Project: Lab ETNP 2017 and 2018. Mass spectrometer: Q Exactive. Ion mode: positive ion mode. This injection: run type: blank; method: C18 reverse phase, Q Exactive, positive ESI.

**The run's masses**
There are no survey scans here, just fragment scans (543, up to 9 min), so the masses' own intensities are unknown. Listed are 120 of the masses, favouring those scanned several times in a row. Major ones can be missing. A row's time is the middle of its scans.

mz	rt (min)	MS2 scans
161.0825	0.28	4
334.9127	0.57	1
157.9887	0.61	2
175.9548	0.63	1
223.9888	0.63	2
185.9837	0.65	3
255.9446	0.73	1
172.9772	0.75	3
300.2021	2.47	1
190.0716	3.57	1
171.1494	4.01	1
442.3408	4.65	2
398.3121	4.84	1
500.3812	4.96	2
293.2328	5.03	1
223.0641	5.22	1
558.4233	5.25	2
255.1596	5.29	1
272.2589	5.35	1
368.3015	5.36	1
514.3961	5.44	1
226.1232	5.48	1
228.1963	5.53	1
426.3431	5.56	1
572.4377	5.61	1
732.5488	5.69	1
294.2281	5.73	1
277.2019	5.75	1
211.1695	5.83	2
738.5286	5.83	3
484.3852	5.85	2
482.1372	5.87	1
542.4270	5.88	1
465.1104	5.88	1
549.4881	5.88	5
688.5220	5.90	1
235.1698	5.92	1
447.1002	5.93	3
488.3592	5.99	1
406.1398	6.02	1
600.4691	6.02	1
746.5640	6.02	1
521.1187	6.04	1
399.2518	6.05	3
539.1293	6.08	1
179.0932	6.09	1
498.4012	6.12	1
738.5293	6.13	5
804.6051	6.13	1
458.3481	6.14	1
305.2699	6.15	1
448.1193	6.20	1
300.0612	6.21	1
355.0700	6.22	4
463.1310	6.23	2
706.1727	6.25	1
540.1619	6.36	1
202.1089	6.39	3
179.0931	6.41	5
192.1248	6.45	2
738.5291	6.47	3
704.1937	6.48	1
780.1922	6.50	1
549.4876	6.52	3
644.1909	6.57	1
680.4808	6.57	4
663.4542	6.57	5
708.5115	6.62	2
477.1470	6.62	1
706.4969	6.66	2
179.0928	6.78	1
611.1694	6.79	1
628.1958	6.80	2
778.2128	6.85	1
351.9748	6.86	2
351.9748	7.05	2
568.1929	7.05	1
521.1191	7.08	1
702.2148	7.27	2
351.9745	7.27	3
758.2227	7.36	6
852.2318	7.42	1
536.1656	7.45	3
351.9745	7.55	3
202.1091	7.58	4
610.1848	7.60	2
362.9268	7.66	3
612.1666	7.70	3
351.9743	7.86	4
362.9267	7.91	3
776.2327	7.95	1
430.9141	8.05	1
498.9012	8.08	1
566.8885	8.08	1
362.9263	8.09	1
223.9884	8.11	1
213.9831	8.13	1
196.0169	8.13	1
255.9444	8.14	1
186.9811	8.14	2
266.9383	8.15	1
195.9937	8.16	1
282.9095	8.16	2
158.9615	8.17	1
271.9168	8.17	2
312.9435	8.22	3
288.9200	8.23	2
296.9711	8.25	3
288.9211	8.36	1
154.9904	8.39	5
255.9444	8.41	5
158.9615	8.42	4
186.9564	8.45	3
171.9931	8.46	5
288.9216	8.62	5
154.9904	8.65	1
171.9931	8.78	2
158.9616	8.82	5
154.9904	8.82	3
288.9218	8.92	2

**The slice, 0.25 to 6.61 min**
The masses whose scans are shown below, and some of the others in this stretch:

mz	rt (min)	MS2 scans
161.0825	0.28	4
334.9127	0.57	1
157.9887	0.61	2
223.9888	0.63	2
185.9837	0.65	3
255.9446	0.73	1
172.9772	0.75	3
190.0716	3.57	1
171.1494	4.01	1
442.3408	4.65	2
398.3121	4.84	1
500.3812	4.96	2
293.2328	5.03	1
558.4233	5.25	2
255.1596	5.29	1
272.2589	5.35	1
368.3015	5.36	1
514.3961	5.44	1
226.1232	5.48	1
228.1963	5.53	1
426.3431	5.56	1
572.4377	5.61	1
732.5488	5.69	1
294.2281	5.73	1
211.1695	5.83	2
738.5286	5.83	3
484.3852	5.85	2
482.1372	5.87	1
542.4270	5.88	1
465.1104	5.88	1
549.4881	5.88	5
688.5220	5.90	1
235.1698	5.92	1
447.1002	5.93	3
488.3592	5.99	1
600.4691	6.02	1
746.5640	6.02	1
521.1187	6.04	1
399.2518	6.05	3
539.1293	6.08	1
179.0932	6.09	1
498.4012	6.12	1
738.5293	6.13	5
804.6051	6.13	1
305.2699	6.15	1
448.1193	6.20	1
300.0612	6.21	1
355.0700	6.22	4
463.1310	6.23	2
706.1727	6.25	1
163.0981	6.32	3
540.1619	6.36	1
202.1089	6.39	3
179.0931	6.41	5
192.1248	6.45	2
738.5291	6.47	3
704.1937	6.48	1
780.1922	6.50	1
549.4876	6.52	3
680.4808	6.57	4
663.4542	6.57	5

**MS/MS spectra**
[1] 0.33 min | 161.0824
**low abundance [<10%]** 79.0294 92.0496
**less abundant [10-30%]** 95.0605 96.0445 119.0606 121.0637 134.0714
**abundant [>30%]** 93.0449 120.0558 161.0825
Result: Ion formula C8H9N4+; adduct and structure open.
Fragment ions:
m/z 79.0294 C4H3N2+ loss of C4H6N2
m/z 92.0496 C6H6N+ loss of C2H3N3
m/z 93.0449 C5H5N2+ loss of C3H4N2
m/z 95.0605 C5H7N2+ loss of C3H2N2
m/z 119.0606 C7H7N2+ loss of CH2N2
m/z 120.0558 C6H6N3+ loss of C2H3N
m/z 121.0637 C6H7N3+•
m/z 134.0714 C7H8N3+ loss of HCN
m/z 161.0825 precursor

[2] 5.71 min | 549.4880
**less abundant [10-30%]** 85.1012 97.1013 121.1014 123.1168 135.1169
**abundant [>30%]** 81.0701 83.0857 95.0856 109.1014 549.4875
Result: The ion is best explained as C35H65O4+.
Fragment ions:
m/z 81.0701 C6H9+
m/z 83.0857 C6H11+
m/z 85.1012 C6H13+
m/z 95.0856 C7H11+
m/z 97.1013 C7H13+
m/z 109.1014 C8H13+
m/z 121.1014 C9H13+
m/z 123.1168 C9H15+
m/z 135.1169 C10H15+
m/z 549.4875 precursor

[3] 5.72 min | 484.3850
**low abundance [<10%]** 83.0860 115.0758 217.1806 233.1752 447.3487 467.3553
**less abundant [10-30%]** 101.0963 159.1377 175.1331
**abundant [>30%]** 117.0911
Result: Likely formula C24H50O8 ([M+NH4]+, ion C24H54NO8+). Class: Organooxygen compounds.
Possible structures for C24H50O8 [M+NH4]+ (probability):
CCCOC(C)COC(C)COC(C)COC(C)COC(C)COC(C)COC(C)CO: 20%
CC(O)COC(C)COC(C)COC(C)COC(C)COC(C)COC(C)COC(C)C (in silico): 14%
something else: 66%
Fragment ions:
m/z 83.0860 C6H11+
m/z 101.0963 C6H13O+
m/z 115.0758 C6H11O2+
m/z 117.0911 C6H13O2+
m/z 159.1377 C9H19O2+
m/z 175.1331 C9H19O3+
m/z 217.1806 C12H25O3+
m/z 233.1752 C12H25O4+

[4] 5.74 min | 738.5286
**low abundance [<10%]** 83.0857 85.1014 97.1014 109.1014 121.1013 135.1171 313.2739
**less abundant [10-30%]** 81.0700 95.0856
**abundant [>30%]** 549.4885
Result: Lipid: PG 32:1 (C38H73O10P, [M+NH4]+).
Fragment ions:
m/z 81.0700 C6H9+
m/z 83.0857 C6H11+
m/z 85.1014 C6H13+
m/z 95.0856 C7H11+
m/z 97.1014 C7H13+
m/z 109.1014 C8H13+
m/z 121.1013 C9H13+
m/z 135.1171 C10H15+
m/z 313.2739 C19H37O3+
m/z 549.4885 C35H65O4+

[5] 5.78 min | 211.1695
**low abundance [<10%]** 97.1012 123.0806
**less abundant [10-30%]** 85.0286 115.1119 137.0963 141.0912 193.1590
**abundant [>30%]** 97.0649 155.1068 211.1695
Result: Ion formula C13H23O2+; adduct and structure open.
Fragment ions:
m/z 85.0286 C4H5O2+
m/z 97.0649 C6H9O+
m/z 97.1012 C7H13+
m/z 115.1119 C7H15O+ loss of C6H8O
m/z 123.0806 C8H11O+ loss of C5H12O
m/z 137.0963 C9H13O+ loss of C4H10O
m/z 141.0912 C8H13O2+ loss of C5H10
m/z 155.1068 C9H15O2+ loss of C4H8
m/z 193.1590 C13H21O+ loss of H2O
m/z 211.1695 precursor

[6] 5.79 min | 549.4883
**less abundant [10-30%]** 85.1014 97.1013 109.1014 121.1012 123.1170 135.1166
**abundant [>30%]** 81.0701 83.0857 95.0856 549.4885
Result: Ion formula C35H65O4+; adduct and structure open.
Fragment ions:
m/z 81.0701 C6H9+
m/z 83.0857 C6H11+
m/z 85.1014 C6H13+
m/z 95.0856 C7H11+
m/z 97.1013 C7H13+
m/z 109.1014 C8H13+
m/z 121.1012 C9H13+
m/z 123.1170 C9H15+
m/z 135.1166 C10H15+
m/z 549.4885 precursor

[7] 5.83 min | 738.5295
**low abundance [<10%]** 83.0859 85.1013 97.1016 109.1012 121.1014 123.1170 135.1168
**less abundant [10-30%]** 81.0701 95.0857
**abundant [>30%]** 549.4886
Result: phosphatidylglycerol (or its isomer BMP); PG 32:1; C38H73O10P; [M+NH4]+.
Fragment ions:
m/z 81.0701 C6H9+
m/z 83.0859 C6H11+
m/z 85.1013 C6H13+
m/z 95.0857 C7H11+
m/z 97.1016 C7H13+
m/z 109.1012 C8H13+
m/z 121.1014 C9H13+
m/z 123.1170 C9H15+
m/z 135.1168 C10H15+
m/z 549.4886 C35H65O4+

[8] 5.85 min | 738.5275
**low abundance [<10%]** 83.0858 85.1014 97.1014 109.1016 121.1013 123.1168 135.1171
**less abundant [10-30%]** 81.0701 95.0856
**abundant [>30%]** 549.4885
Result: [M+NH4]+ of PG 32:1, C38H73O10P (rule-based lipid annotation).
Fragment ions:
m/z 81.0701 C6H9+
m/z 83.0858 C6H11+
m/z 85.1014 C6H13+
m/z 95.0856 C7H11+
m/z 97.1014 C7H13+
m/z 109.1016 C8H13+
m/z 121.1013 C9H13+
m/z 123.1168 C9H15+
m/z 135.1171 C10H15+
m/z 549.4885 C35H65O4+

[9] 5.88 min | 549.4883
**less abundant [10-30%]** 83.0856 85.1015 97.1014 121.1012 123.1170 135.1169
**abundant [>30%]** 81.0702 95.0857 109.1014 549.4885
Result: Ion formula C35H65O4+; adduct and structure open.
Fragment ions:
m/z 81.0702 C6H9+
m/z 83.0856 C6H11+
m/z 85.1015 C6H13+
m/z 95.0857 C7H11+
m/z 97.1014 C7H13+
m/z 109.1014 C8H13+
m/z 121.1012 C9H13+
m/z 123.1170 C9H15+
m/z 135.1169 C10H15+
m/z 549.4885 precursor

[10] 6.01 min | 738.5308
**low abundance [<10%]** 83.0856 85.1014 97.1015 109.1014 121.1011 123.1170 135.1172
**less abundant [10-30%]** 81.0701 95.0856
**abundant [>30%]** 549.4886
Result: Lipid: PG 32:1 (C38H73O10P, [M+NH4]+).
Fragment ions:
m/z 81.0701 C6H9+
m/z 83.0856 C6H11+
m/z 85.1014 C6H13+
m/z 95.0856 C7H11+
m/z 97.1015 C7H13+
m/z 109.1014 C8H13+
m/z 121.1011 C9H13+
m/z 123.1170 C9H15+
m/z 135.1172 C10H15+
m/z 549.4886 C35H65O4+

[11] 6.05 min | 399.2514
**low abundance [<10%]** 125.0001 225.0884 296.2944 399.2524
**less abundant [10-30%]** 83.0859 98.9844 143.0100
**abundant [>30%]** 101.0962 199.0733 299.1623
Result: Neutral formula C18H39O7P ([M+H]+); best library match Tri(butoxyethyl)phosphate, SMILES CCCCOCCOP(=O)(OCCOCCCC)OCCOCCCC.
Fragment ions:
m/z 83.0859 C6H11+
m/z 98.9844 H4O4P+
m/z 101.0962 C6H13O+
m/z 125.0001 C2H6O4P+
m/z 143.0100 C2H8O5P+
m/z 199.0733 C6H16O5P+
m/z 225.0884 C8H18O5P+
m/z 299.1623 C12H28O6P+
m/z 399.2524 precursor

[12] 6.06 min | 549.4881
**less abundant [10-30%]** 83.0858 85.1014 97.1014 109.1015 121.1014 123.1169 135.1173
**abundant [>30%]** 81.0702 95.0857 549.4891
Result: Ion formula C35H65O4+; adduct and structure open.
Fragment ions:
m/z 81.0702 C6H9+
m/z 83.0858 C6H11+
m/z 85.1014 C6H13+
m/z 95.0857 C7H11+
m/z 97.1014 C7H13+
m/z 109.1015 C8H13+
m/z 121.1014 C9H13+
m/z 123.1169 C9H15+
m/z 135.1173 C10H15+
m/z 549.4891 precursor

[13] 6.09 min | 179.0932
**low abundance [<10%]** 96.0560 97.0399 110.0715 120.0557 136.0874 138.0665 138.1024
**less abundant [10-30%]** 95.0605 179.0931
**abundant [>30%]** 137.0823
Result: Ion formula C8H11N4O+; adduct and structure open.
Fragment ions:
m/z 95.0605 C5H7N2+ loss of C3H4N2O
m/z 96.0560 C4H6N3+ loss of C4H5NO
m/z 110.0715 C5H8N3+ loss of C3H3NO
m/z 120.0557 C6H6N3+ loss of C2H5NO
m/z 137.0823 C6H9N4+ loss of C2H2O
m/z 138.0665 C6H8N3O+ loss of C2H3N
m/z 179.0931 precursor

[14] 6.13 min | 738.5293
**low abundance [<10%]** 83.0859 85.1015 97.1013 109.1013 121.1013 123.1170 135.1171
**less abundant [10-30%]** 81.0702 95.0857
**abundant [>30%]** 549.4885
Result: Lipid: PG 32:1 (C38H73O10P, [M+NH4]+).
Fragment ions:
m/z 81.0702 C6H9+
m/z 83.0859 C6H11+
m/z 85.1015 C6H13+
m/z 95.0857 C7H11+
m/z 97.1013 C7H13+
m/z 109.1013 C8H13+
m/z 121.1013 C9H13+
m/z 135.1171 C10H15+
m/z 549.4885 C35H65O4+

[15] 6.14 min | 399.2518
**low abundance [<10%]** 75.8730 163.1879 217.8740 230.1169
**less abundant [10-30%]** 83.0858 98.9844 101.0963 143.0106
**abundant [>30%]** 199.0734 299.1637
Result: Neutral formula C18H39O7P ([M+H]+); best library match Tri(butoxyethyl)phosphate, SMILES C(COP(=O)(OCCOCCCC)OCCOCCCC)OCCCC.
Fragment ions:
m/z 83.0858 C6H11+
m/z 98.9844 H4O4P+
m/z 101.0963 C6H13O+
m/z 143.0106 C2H8O5P+
m/z 199.0734 C6H16O5P+

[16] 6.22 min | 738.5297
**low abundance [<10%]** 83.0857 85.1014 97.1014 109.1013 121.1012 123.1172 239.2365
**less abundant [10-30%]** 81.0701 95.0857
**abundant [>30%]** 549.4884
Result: [M+NH4]+ of PG 32:1, C38H73O10P (rule-based lipid annotation).
Fragment ions:
m/z 81.0701 C6H9+
m/z 83.0857 C6H11+
m/z 85.1014 C6H13+
m/z 95.0857 C7H11+
m/z 97.1014 C7H13+
m/z 109.1013 C8H13+
m/z 121.1012 C9H13+
m/z 123.1172 C9H15+
m/z 239.2365 C16H31O+
m/z 549.4884 C35H65O4+

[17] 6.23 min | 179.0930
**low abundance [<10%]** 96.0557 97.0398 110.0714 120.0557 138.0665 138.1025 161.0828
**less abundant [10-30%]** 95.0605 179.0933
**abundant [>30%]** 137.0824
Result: Ion formula C8H11N4O+; adduct and structure open.
Fragment ions:
m/z 95.0605 C5H7N2+ loss of C3H4N2O
m/z 96.0557 C4H6N3+ loss of C4H5NO
m/z 120.0557 C6H6N3+ loss of C2H5NO
m/z 137.0824 C6H9N4+ loss of C2H2O
m/z 138.0665 C6H8N3O+ loss of C2H3N
m/z 179.0933 precursor

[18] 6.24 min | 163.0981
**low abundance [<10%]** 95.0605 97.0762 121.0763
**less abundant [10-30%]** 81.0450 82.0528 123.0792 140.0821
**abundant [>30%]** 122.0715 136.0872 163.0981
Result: Ion formula C8H11N4+; adduct and structure open.
Fragment ions:
m/z 81.0450 C4H5N2+ loss of C4H6N2
m/z 95.0605 C5H7N2+ loss of C3H4N2
m/z 97.0762 C5H9N2+ loss of C3H2N2
m/z 122.0715 C6H8N3+ loss of C2H3N
m/z 123.0792 C6H9N3+•
m/z 136.0872 C7H10N3+ loss of HCN
m/z 163.0981 precursor

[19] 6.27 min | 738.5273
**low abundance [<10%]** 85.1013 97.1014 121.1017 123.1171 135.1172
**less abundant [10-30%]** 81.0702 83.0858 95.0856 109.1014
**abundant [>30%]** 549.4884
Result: Lipid: PG 32:1 (C38H73O10P, [M+NH4]+).
Fragment ions:
m/z 81.0702 C6H9+
m/z 83.0858 C6H11+
m/z 85.1013 C6H13+
m/z 95.0856 C7H11+
m/z 97.1014 C7H13+
m/z 109.1014 C8H13+
m/z 121.1017 C9H13+
m/z 123.1171 C9H15+
m/z 135.1172 C10H15+
m/z 549.4884 C35H65O4+

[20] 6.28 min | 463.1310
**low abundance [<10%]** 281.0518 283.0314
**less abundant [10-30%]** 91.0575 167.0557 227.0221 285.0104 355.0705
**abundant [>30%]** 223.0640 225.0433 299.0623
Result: Likely siloxane background ion.

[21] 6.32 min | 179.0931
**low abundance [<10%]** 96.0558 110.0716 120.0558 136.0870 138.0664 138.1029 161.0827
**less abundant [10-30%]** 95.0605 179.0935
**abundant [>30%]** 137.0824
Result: Ion formula C8H11N4O+; adduct and structure open.
Fragment ions:
m/z 95.0605 C5H7N2+ loss of C3H4N2O
m/z 96.0558 C4H6N3+ loss of C4H5NO
m/z 110.0716 C5H8N3+ loss of C3H3NO
m/z 120.0558 C6H6N3+ loss of C2H5NO
m/z 136.0870 C7H10N3+ loss of HNCO
m/z 137.0824 C6H9N4+ loss of C2H2O
m/z 138.0664 C6H8N3O+ loss of C2H3N
m/z 161.0827 C8H9N4+ loss of H2O
m/z 179.0935 precursor

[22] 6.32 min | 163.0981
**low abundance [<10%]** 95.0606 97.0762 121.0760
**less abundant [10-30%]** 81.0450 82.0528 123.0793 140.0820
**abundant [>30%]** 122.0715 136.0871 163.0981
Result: Ion formula C8H11N4+; adduct and structure open.
Fragment ions:
m/z 81.0450 C4H5N2+ loss of C4H6N2
m/z 95.0606 C5H7N2+ loss of C3H4N2
m/z 97.0762 C5H9N2+ loss of C3H2N2
m/z 122.0715 C6H8N3+ loss of C2H3N
m/z 123.0793 C6H9N3+•
m/z 136.0871 C7H10N3+ loss of HCN
m/z 163.0981 precursor

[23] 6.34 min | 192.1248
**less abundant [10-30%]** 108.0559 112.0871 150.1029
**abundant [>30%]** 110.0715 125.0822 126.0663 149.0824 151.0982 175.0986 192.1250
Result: Ion formula C9H14N5+; adduct and structure open.
Fragment ions:
m/z 108.0559 C5H6N3+ loss of C4H8N2
m/z 110.0715 C5H8N3+ loss of C4H6N2
m/z 112.0871 C5H10N3+ loss of C4H4N2
m/z 125.0822 C5H9N4+ loss of C4H5N
m/z 149.0824 C7H9N4+ loss of C2H5N
m/z 150.1029 C8H12N3+ loss of CH2N2
m/z 151.0982 C7H11N4+ loss of C2H3N
m/z 175.0986 C9H11N4+ loss of NH3
m/z 192.1250 precursor

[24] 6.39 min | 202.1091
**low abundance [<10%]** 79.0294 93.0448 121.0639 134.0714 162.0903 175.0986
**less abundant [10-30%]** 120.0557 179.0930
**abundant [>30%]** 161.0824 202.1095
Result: Ion formula C10H12N5+; adduct and structure open.
Fragment ions:
m/z 79.0294 C4H3N2+
m/z 93.0448 C5H5N2+
m/z 120.0557 C6H6N3+ loss of C4H6N2
m/z 134.0714 C7H8N3+ loss of C3H4N2
m/z 161.0824 C8H9N4+ loss of C2H3N
m/z 202.1095 precursor

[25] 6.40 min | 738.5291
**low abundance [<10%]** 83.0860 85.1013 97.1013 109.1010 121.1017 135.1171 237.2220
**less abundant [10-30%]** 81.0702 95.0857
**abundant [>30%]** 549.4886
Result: Level 3: PG 32:1 | C38H73O10P | [M+NH4]+.
Fragment ions:
m/z 81.0702 C6H9+
m/z 83.0860 C6H11+
m/z 85.1013 C6H13+
m/z 95.0857 C7H11+
m/z 97.1013 C7H13+
m/z 109.1010 C8H13+
m/z 121.1017 C9H13+
m/z 135.1171 C10H15+
m/z 237.2220 C16H29O+
m/z 549.4886 C35H65O4+

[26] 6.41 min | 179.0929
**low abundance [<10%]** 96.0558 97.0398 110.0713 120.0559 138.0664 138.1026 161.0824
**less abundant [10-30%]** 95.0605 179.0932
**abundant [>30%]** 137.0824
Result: Ion formula C8H11N4O+; adduct and structure open.
Fragment ions:
m/z 95.0605 C5H7N2+ loss of C3H4N2O
m/z 96.0558 C4H6N3+ loss of C4H5NO
m/z 97.0398 C4H5N2O+ loss of C4H6N2
m/z 120.0559 C6H6N3+ loss of C2H5NO
m/z 137.0824 C6H9N4+ loss of C2H2O
m/z 138.0664 C6H8N3O+ loss of C2H3N
m/z 179.0932 precursor

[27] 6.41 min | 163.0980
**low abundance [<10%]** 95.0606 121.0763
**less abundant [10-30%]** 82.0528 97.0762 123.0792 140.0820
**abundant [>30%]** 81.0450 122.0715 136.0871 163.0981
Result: Ion formula C8H11N4+; adduct and structure open.
Fragment ions:
m/z 81.0450 C4H5N2+ loss of C4H6N2
m/z 95.0606 C5H7N2+ loss of C3H4N2
m/z 97.0762 C5H9N2+ loss of C3H2N2
m/z 122.0715 C6H8N3+ loss of C2H3N
m/z 123.0792 C6H9N3+•
m/z 136.0871 C7H10N3+ loss of HCN
m/z 163.0981 precursor

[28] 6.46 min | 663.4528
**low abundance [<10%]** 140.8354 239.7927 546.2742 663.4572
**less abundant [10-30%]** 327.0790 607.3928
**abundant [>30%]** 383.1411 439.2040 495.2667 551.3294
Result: [M+H]+ of C42H63O4P. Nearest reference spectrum Tris(2,4-di-tert-butylphenyl)phosphate, CC(C)(C)c1ccc(OP(=O)(Oc2ccc(C(C)(C)C)cc2C(C)(C)C)Oc2ccc(C(C)(C)C)cc2C(C)(C)C)c(C(C)(C)C)c1; the fit is partial, so an isomer is as likely.
Fragment ions:
m/z 383.1411 C22H24O4P+
m/z 439.2040 C26H32O4P+
m/z 495.2667 C30H40O4P+
m/z 551.3294 C34H48O4P+
m/z 607.3928 C38H56O4P+ loss of C4H8
m/z 663.4572 precursor

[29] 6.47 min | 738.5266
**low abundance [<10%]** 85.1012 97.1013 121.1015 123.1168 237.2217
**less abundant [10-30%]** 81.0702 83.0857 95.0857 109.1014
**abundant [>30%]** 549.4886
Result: Level 3: PG 32:1 | C38H73O10P | [M+NH4]+.
Fragment ions:
m/z 81.0702 C6H9+
m/z 83.0857 C6H11+
m/z 85.1012 C6H13+
m/z 95.0857 C7H11+
m/z 97.1013 C7H13+
m/z 109.1014 C8H13+
m/z 121.1015 C9H13+
m/z 123.1168 C9H15+
m/z 237.2217 C16H29O+
m/z 549.4886 C35H65O4+

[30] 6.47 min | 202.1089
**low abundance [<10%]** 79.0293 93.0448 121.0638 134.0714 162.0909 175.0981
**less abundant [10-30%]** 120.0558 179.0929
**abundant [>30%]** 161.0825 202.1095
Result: Ion formula C10H12N5+; adduct and structure open.
Fragment ions:
m/z 79.0293 C4H3N2+
m/z 93.0448 C5H5N2+
m/z 120.0558 C6H6N3+ loss of C4H6N2
m/z 134.0714 C7H8N3+ loss of C3H4N2
m/z 161.0825 C8H9N4+ loss of C2H3N
m/z 175.0981 C9H11N4+ loss of HCN
m/z 202.1095 precursor

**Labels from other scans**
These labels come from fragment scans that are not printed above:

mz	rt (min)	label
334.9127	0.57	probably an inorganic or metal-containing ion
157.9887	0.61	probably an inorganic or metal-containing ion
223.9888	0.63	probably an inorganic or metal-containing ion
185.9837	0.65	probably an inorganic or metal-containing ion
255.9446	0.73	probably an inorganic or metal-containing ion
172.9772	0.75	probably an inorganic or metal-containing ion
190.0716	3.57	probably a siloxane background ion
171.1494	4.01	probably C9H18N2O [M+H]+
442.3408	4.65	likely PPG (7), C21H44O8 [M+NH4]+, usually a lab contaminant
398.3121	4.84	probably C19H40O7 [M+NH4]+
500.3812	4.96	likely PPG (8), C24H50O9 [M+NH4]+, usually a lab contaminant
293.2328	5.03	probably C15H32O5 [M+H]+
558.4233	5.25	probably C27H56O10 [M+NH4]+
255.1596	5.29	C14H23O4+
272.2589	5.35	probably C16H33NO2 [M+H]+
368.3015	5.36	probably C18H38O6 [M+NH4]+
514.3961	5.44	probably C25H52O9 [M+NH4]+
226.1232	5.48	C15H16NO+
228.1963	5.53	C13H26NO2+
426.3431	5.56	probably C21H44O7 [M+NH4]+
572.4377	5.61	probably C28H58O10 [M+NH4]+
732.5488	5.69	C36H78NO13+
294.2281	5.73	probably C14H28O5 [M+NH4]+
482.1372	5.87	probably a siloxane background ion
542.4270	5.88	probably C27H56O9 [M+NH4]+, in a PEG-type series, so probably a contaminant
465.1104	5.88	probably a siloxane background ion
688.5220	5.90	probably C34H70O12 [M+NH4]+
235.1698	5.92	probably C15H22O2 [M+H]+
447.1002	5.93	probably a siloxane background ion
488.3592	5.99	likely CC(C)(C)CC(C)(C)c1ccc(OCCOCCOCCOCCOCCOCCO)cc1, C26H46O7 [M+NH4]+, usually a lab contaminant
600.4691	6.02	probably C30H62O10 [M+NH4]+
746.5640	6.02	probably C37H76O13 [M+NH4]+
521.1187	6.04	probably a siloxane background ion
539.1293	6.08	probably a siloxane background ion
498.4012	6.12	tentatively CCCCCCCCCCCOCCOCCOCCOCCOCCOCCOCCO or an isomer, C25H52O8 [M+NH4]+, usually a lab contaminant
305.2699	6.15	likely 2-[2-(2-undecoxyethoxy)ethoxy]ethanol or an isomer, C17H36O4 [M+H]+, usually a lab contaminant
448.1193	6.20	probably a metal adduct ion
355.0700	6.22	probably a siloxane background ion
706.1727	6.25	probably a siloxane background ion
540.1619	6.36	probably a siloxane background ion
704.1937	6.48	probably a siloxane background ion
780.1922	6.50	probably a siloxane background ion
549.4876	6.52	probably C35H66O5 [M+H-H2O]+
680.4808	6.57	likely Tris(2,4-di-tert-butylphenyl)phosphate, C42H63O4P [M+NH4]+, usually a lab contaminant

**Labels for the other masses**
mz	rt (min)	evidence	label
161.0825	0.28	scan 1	C8H9N4+
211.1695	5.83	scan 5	C13H23O2+
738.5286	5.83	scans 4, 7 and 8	PG 32:1 or its isomer BMP, C38H73O10P [M+NH4]+
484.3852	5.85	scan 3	probably C24H50O8 [M+NH4]+
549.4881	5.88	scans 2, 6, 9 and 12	C35H65O4+
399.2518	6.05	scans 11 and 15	putatively Tri(butoxyethyl)phosphate, C18H39O7P [M+H]+, usually a lab contaminant
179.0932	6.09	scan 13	C8H11N4O+
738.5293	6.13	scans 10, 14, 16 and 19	PG 32:1 or its isomer BMP, C38H73O10P [M+NH4]+
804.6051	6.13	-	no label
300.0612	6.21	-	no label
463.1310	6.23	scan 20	probably a siloxane background ion
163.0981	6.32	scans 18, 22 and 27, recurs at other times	C8H11N4+ (perhaps background, or a peak's tail)
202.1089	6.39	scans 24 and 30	C10H12N5+
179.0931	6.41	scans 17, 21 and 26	C8H11N4O+
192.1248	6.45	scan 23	C9H14N5+
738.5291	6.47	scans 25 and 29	PG 32:1 or its isomer BMP, C38H73O10P [M+NH4]+
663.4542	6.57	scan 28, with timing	probably [M+H]+ of the molecule that gives 680.4808 (likely Tris(2,4-di-tert-butylphenyl)phosphate), usually a lab contaminant

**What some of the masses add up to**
- At 6.57 min, 2 masses probably come from one molecule, likely Tris(2,4-di-tert-butylphenyl)phosphate (C42H63O4P), usually a lab contaminant: 680.4808 [M+NH4]+ and 663.4542 [M+H]+.